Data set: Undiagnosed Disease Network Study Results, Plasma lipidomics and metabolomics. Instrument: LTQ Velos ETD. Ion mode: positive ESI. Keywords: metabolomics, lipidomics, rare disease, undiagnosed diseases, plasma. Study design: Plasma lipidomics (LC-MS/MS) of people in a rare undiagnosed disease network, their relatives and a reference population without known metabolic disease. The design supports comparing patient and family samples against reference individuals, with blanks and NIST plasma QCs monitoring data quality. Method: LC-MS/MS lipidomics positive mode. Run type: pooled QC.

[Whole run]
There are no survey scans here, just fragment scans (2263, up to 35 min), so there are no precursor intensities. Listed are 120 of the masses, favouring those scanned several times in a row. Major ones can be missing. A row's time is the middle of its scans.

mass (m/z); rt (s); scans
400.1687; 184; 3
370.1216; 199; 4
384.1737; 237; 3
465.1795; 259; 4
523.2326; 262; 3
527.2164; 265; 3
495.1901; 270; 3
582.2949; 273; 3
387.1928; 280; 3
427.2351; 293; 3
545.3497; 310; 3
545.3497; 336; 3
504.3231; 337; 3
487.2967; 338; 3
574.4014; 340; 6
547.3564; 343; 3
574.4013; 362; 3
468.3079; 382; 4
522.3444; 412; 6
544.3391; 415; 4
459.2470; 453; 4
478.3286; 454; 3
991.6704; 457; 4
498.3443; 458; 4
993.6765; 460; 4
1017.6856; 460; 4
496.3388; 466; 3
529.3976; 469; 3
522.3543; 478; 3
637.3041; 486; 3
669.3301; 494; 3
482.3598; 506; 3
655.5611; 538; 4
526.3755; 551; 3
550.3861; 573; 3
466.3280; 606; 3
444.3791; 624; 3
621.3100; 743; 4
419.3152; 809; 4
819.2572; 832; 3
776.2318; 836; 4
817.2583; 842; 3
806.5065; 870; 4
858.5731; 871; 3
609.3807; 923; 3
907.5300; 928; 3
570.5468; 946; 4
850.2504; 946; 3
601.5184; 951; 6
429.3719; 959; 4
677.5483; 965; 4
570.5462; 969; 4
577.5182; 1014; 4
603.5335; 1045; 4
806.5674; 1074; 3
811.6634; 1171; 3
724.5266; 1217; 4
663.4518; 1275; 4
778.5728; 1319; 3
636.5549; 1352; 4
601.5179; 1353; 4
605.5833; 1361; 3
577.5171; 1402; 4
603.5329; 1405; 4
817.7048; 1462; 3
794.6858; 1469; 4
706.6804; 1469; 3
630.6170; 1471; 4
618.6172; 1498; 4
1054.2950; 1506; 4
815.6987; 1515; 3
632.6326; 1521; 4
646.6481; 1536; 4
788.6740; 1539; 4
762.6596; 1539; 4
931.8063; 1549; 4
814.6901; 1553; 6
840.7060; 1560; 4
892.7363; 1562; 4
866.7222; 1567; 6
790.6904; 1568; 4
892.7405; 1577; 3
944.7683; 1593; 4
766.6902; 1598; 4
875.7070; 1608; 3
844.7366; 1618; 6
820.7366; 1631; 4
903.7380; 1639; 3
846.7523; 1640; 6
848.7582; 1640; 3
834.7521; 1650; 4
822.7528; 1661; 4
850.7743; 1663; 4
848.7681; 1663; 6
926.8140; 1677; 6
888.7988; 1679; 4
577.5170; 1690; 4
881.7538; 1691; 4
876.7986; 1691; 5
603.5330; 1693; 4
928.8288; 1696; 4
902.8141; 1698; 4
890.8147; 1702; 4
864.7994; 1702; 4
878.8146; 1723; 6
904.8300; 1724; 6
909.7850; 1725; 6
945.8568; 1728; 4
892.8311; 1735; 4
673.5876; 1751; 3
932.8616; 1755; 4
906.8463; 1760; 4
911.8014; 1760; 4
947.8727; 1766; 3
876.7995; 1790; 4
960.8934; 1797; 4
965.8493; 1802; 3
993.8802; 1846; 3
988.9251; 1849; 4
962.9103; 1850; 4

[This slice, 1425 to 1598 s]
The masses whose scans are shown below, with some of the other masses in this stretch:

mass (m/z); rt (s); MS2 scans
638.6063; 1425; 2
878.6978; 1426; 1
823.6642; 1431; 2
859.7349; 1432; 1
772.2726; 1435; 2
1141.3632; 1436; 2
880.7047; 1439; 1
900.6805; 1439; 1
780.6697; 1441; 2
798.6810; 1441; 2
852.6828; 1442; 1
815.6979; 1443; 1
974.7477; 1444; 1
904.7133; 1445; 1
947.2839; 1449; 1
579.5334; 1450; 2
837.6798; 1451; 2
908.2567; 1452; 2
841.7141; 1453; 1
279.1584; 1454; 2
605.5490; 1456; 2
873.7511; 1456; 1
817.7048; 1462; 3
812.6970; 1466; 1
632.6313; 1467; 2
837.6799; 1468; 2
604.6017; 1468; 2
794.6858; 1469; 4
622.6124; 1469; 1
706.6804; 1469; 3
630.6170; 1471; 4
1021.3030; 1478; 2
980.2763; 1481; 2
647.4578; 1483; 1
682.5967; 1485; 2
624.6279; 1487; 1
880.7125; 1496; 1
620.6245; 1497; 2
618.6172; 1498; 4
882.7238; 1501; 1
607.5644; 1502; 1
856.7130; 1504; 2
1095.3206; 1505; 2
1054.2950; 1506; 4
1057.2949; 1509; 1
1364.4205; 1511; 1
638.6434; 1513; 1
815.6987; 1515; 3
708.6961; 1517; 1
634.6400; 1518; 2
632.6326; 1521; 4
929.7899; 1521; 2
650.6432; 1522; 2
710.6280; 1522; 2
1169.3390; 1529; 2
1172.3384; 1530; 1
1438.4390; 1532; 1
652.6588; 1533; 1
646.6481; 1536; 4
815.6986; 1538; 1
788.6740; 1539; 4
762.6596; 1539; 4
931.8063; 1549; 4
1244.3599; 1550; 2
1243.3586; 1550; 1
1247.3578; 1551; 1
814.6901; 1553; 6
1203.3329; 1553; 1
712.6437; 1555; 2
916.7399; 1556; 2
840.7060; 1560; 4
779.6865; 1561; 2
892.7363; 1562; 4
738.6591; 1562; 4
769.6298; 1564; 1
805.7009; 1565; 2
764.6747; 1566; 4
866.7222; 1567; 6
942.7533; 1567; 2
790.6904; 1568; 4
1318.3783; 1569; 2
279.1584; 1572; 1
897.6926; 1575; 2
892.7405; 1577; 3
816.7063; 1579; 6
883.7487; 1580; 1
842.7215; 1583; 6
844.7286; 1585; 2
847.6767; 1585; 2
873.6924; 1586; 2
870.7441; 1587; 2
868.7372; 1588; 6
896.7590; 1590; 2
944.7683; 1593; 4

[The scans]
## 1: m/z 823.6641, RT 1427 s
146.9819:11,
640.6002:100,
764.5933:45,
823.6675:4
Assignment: Likely formula C46H93N2O6P ([M+Na]+, ion C46H93N2NaO6P+). (p = 0.92). Likely class: Sphingolipids.
Peaks: 146.9819 C2H5NaO4P+ | 764.5933 C43H84NNaO6P+ (loss of C3H9N) | 823.6675 precursor

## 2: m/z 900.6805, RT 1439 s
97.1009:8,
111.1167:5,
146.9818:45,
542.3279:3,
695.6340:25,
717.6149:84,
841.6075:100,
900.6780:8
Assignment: Likely formula C52H96NO7P ([M+Na]+, ion C52H96NNaO7P+). (p = 0.96). Likely class: Glycerophospholipids.
Peaks: 97.1009 C7H13+ | 111.1167 C8H15+ | 146.9818 C2H5NaO4P+ | 841.6075 C49H87NaO7P+ (loss of C3H9N) | 900.6780 precursor

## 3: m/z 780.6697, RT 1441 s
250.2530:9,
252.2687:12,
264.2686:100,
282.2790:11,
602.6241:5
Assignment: Likely formula C47H91NO8 ([M+H-H2O]+, ion C47H90NO7+). (p = 0.99). Likely class: Sphingolipids.
Peaks: 250.2530 C17H32N+ | 252.2687 C17H34N+ | 264.2686 C18H34N+ | 282.2790 C18H36NO+ | 602.6241 C41H80NO+ (loss of C6H10O6)

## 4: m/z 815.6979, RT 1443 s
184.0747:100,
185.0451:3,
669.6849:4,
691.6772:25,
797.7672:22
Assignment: Lipid: SM 42:1;O2 (C47H95N2O6P, [M+H]+). Only the total of carbons and double bonds is known.
Peaks: 184.0747 C12H10NO+ | 669.6849 C42H89N2O3+ (loss of C5H7O3P)

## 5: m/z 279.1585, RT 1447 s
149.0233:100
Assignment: Likely formula C16H22O4 ([M+H]+, ion C16H23O4+). (p = 0.95).
Structure candidates for C16H22O4 [M+H]+, most likely first: Diisobutyl phthalate, CC(C)COC(=O)c1ccccc1C(=O)OCC(C)C, p=29% | Dibutyl phthalate, CCCCOC(=O)c1ccccc1C(=O)OCCCC, p=6% | Octyl hydrogen phthalate, CCCCCCCCOC(=O)c1ccccc1C(=O)O, p=5% | something else, p=60%
Peaks: 149.0233 C8H5O3+ (loss of C8H18O)

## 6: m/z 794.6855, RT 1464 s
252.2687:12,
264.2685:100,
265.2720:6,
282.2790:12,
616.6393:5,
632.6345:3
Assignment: Likely formula C48H93NO8 ([M+H-H2O]+, ion C48H92NO7+). (p = 0.99). Likely class: Sphingolipids.
Peaks: 252.2687 C17H34N+ | 264.2685 C18H34N+ | 282.2790 C18H36NO+ | 616.6393 C42H82NO+ (loss of C6H10O6)

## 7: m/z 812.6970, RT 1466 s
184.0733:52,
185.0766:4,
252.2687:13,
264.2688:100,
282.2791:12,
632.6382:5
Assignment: HexCer 18:1;O2/24:0, C48H93NO8, [M+H]+; hexosylceramide by its class-specific fragments. Double-bond positions are not determined.
Peaks: 252.2687 C17H34N+ | 264.2688 C18H34N+ | 282.2791 C18H36NO+

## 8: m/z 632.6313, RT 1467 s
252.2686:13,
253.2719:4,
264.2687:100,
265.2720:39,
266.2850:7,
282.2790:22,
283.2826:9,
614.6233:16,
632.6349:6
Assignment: [M+H-H2O]+ of Cer 18:1;O2/24:0, C42H83NO3 (rule-based lipid annotation).
Peaks: 252.2686 C17H34N+ | 264.2687 C18H34N+ | 266.2850 C18H36N+ | 282.2790 C18H36NO+ | 614.6233 C42H80NO+ (loss of H2O) | 632.6349 precursor

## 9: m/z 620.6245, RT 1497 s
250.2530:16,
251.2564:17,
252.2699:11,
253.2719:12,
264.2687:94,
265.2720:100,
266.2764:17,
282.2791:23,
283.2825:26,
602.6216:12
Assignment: Ion formula probably C41H80NO2+. The selected precursor is its M+2 isotope peak.

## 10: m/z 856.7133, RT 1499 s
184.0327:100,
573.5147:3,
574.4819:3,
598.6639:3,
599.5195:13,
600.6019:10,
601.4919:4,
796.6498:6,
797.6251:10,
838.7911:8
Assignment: Ion formula probably C50H99NO7P+. A better scan would help confirm this.

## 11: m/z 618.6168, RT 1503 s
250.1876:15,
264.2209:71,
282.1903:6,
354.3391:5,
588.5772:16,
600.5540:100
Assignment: Ion formula C41H80NO2+; adduct and structure open. A better scan would help confirm this. Much of the strong signal is not assigned to this ion.

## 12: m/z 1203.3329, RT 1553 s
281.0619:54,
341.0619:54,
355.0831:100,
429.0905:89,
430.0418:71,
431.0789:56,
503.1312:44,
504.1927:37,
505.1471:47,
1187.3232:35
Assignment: Likely siloxane background ion. A better scan would help confirm this. (p = 0.93)

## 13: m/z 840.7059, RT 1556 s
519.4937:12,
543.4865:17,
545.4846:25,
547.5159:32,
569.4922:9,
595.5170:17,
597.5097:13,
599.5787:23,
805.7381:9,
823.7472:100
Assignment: Ion formula probably C53H94NO6+.

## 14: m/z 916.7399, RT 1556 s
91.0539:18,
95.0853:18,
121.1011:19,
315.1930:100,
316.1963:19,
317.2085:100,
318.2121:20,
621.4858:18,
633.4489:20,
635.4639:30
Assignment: Ion formula probably C59H98NO6+. (p = 0.69).
Peaks: 91.0539 C7H7+ | 95.0853 C7H11+ | 121.1011 C9H13+ | 621.4858 C41H65O4+ | 633.4489 C41H61O5+ | 635.4639 C41H63O5+

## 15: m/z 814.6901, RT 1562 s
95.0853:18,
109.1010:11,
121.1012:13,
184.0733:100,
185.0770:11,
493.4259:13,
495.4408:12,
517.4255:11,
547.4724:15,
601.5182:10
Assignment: Low-mass fragments fit 121.1012 C9H13+, 109.1010 C8H13+, 95.0853 C7H11+. No confident formula. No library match.

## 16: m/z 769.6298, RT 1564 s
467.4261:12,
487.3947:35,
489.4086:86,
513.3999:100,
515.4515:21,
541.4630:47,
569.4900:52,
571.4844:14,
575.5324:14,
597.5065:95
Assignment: Ion formula probably C47H86NaO6+. A better scan would help confirm this.

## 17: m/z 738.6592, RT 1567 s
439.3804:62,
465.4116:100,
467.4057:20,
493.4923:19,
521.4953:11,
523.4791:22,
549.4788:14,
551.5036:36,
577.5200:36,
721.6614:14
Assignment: Ion formula C45H88NO6+; adduct and structure open.

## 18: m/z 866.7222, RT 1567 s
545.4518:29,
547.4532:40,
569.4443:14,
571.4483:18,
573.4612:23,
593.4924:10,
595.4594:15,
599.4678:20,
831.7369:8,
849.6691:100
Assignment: Ion formula probably C55H96NO6+. Much of the strong signal is not assigned to this ion.

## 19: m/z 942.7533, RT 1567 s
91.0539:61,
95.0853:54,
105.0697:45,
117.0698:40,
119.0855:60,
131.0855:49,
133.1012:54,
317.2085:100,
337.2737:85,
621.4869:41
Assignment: [M+NH4]+ of TG 58:11, C61H96O6 (rule-based lipid annotation). Only the total of carbons and double bonds is known.
Peaks: 91.0539 C7H7+ | 95.0853 C7H11+ | 105.0697 C8H9+ | 117.0698 C9H9+ | 119.0855 C9H11+ | 131.0855 C10H11+ | 133.1012 C10H13+ | 337.2737 C21H37O3+ | 621.4869 C41H65O4+

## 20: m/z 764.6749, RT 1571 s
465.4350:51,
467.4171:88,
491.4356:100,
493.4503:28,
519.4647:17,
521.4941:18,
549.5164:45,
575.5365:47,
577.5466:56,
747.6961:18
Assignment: Ion formula C47H90NO6+; adduct and structure open.

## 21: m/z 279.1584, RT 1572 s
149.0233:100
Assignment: Likely formula C16H22O4 ([M+H]+, ion C16H23O4+). (p = 0.95). Likely class: Benzene and substituted derivatives.
Peaks: 149.0233 C8H5O3+ (loss of C8H18O)

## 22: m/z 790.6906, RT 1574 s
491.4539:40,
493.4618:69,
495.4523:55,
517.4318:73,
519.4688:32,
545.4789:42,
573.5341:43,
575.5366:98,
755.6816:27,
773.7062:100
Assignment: Ion formula probably C49H92NO6+.

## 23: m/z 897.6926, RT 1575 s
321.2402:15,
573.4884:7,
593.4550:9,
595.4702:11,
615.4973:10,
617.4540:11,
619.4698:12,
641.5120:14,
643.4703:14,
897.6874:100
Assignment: No confident formula. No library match.

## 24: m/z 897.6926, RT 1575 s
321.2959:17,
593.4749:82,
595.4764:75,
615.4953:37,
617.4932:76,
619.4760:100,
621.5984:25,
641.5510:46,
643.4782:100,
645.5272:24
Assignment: Ion formula probably C57H94NaO6+. A better scan would help confirm this.

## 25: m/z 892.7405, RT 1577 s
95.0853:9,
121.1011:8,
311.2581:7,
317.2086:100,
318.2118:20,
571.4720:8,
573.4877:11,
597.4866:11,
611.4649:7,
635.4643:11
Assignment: Ion formula C57H98NO6+; adduct and structure open.

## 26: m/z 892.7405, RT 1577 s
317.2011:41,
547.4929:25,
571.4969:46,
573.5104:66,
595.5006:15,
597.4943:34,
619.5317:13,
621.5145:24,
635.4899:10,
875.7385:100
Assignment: Ion formula probably C57H98NO6+. A better scan would help confirm this. (p = 0.75).
Peaks: 547.4929 C32H67O6+ | 571.4969 C37H65NO3+• | 573.5104 C34H69O6+ | 635.4899 C41H65NO4+• | 875.7385 C57H97NO5+•

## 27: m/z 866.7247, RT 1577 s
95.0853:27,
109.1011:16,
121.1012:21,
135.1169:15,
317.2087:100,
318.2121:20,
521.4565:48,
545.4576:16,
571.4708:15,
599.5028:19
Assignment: Ion formula C55H96NO6+; adduct and structure open. (p = 0.96). Likely class: Glycerolipids.
Peaks: 95.0853 C7H11+ | 109.1011 C8H13+ | 121.1012 C9H13+ | 135.1169 C10H15+ | 521.4565 C33H61O4+ | 545.4576 C35H61O4+ | 571.4708 C37H63O4+ | 599.5028 C39H67O4+

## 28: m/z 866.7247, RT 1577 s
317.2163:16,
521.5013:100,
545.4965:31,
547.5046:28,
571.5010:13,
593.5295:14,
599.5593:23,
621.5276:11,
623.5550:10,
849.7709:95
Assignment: Ion formula probably C55H96NO6+. A better scan would help confirm this.

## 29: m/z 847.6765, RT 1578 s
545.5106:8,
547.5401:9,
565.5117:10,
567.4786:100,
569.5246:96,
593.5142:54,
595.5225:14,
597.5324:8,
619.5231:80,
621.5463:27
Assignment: Ion formula probably C53H92NaO6+.
Peaks: 547.5401 C35H72NaO2+ | 567.4786 C38H63O3+ | 569.5246 C37H70NaO2+ | 593.5142 C37H69O5+ | 621.5463 C39H73O5+

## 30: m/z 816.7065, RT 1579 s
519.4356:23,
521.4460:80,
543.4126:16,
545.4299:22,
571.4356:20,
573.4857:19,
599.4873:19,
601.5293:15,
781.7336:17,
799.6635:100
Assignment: Ion formula C51H94NO6+; adduct and structure open.

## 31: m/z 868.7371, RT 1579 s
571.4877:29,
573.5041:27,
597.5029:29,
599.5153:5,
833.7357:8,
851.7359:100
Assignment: Ion formula probably C55H98NO6+. (p = 0.65).
Peaks: 851.7359 C55H97NO5+•

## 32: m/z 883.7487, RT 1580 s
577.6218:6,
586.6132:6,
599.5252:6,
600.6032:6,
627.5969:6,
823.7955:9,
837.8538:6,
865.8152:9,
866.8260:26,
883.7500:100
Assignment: Ion formula C55H99N2O6+; adduct and structure open. This ion alone may not settle the call.

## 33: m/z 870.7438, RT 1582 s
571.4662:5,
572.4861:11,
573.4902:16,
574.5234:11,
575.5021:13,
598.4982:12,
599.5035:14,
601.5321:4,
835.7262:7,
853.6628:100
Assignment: Ion formula probably C55H98NO6+. The selected precursor is its M+2 isotope peak.

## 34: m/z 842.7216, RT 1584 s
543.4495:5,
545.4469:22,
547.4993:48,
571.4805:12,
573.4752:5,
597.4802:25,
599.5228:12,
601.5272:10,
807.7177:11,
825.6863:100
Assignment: Ion formula C53H96NO6+; adduct and structure open.

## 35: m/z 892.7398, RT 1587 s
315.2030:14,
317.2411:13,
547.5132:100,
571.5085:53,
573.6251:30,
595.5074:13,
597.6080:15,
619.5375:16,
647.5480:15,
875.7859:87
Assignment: Ion formula probably C57H98NO6+. A better scan would help confirm this. (p = 0.74).
Peaks: 547.5132 C39H65N+• | 571.5085 C38H67O3+ | 595.5074 C40H67O3+ | 647.5480 C40H73NO5+•

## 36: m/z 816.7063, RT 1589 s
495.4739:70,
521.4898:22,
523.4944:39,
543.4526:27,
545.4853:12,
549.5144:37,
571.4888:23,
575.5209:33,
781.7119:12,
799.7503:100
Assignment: Ion formula probably C51H94NO6+.

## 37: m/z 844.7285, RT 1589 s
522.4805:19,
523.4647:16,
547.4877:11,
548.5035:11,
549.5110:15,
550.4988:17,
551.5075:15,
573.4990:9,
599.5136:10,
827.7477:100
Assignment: Ion formula probably C53H96NO6+. The selected precursor is its M+2 isotope peak.

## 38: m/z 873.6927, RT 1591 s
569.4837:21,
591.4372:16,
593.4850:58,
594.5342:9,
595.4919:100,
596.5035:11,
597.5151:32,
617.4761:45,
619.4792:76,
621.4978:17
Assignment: Ion formula probably C55H94NaO6+. A better scan would help confirm this.

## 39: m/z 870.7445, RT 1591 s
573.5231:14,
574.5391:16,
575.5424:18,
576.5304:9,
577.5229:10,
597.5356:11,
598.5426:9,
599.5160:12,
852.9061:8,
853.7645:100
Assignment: Ion formula C55H98NO6+; adduct and structure open. The selected precursor is its M+2 isotope peak.

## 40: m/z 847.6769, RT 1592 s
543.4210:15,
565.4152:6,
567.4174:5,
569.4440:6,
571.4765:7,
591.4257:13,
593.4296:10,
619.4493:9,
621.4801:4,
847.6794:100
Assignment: Ion formula C53H92NaO6+; adduct and structure open. A better scan would help confirm this.

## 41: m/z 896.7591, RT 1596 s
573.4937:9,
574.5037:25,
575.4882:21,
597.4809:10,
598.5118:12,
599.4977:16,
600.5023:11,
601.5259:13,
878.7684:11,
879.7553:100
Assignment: Ion formula probably C57H100NO6+. The selected precursor is its M+2 isotope peak.

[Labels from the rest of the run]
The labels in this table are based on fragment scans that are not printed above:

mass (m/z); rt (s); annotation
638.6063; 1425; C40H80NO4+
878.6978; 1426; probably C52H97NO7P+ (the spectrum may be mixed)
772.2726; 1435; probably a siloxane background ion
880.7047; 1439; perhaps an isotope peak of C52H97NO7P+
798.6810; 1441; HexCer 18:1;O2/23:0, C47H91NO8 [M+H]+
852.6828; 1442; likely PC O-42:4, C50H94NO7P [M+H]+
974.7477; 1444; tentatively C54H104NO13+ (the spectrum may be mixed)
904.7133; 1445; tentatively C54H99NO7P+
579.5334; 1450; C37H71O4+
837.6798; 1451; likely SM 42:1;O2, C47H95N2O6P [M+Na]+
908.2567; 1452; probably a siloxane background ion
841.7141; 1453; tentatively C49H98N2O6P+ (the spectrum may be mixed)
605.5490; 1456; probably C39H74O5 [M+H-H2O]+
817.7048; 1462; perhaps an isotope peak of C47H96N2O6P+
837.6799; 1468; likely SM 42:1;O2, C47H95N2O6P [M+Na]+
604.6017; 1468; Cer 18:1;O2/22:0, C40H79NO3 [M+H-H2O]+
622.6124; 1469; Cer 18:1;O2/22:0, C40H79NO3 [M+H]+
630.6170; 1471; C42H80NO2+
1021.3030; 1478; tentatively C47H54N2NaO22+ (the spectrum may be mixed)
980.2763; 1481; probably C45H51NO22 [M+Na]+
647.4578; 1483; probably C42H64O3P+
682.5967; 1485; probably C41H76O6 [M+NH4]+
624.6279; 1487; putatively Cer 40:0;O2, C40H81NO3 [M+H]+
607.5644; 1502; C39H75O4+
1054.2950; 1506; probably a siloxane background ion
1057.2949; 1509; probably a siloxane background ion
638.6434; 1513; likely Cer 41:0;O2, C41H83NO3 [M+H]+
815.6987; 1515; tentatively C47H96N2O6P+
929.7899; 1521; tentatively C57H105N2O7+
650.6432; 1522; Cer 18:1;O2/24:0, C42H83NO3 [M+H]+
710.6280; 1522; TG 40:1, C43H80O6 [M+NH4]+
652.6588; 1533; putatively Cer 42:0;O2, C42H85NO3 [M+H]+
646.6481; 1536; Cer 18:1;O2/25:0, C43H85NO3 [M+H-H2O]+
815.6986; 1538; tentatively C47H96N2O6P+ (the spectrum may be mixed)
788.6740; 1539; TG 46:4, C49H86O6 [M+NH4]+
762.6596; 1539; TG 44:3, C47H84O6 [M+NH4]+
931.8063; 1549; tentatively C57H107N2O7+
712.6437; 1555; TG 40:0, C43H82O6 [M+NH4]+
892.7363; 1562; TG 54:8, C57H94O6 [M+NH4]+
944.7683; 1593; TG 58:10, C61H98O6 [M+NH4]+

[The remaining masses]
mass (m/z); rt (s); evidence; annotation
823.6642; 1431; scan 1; probably C46H93N2O6P [M+Na]+
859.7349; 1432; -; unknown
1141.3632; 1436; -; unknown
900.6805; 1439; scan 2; probably C52H96NO7P [M+Na]+
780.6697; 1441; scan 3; probably C47H91NO8 [M+H-H2O]+
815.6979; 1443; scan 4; SM 42:1;O2, C47H95N2O6P [M+H]+
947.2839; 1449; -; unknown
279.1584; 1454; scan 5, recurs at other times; probably C16H22O4 [M+H]+ (perhaps background, or a peak's tail)
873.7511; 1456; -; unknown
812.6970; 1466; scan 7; HexCer 18:1;O2/24:0, C48H93NO8 [M+H]+
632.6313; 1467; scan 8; Cer 18:1;O2/24:0, C42H83NO3 [M+H-H2O]+
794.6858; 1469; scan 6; probably C48H93NO8 [M+H-H2O]+
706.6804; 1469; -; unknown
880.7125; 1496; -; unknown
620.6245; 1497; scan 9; perhaps an isotope peak of C41H80NO2+
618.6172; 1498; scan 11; probably C41H80NO2+ (the spectrum may be mixed)
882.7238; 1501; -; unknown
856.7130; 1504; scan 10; tentatively C50H99NO7P+
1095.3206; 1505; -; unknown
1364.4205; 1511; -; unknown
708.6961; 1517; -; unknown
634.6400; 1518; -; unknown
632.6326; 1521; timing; probably [M+H-H2O]+ of the molecule that gives 650.6432 (Cer 18:1;O2/24:0)
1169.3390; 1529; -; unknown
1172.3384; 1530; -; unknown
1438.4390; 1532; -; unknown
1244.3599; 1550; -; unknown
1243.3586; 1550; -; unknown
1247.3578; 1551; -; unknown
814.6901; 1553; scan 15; unknown
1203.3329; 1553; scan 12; probably a siloxane background ion
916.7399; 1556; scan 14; tentatively C59H98NO6+
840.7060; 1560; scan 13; tentatively C53H94NO6+
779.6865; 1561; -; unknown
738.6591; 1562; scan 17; probably C45H88NO6+
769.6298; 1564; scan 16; tentatively C47H86NaO6+
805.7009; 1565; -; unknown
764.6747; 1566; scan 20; probably C47H90NO6+
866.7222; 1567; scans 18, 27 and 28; tentatively C55H96NO6+ (the spectrum may be mixed)
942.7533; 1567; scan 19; TG 58:11, C61H96O6 [M+NH4]+
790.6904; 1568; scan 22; tentatively C49H92NO6+
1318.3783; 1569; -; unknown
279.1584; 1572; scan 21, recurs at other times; probably C16H22O4 [M+H]+ (perhaps background, or a peak's tail)
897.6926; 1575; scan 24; tentatively C57H94NaO6+
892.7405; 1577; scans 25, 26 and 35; probably C57H98NO6+
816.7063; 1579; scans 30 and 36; probably C51H94NO6+
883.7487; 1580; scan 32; probably C55H99N2O6+
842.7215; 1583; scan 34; probably C53H96NO6+
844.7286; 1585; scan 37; perhaps an isotope peak of C53H96NO6+
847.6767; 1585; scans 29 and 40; tentatively C53H92NaO6+
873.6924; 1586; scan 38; tentatively C55H94NaO6+
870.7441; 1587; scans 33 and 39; perhaps an isotope peak of C55H98NO6+
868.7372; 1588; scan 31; tentatively C55H98NO6+
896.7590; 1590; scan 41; perhaps an isotope peak of C57H100NO6+

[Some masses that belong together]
- At 1522 s, 2 masses probably come from one molecule, Cer 18:1;O2/24:0 (C42H83NO3): 650.6432 [M+H]+ and 632.6326 [M+H-H2O]+.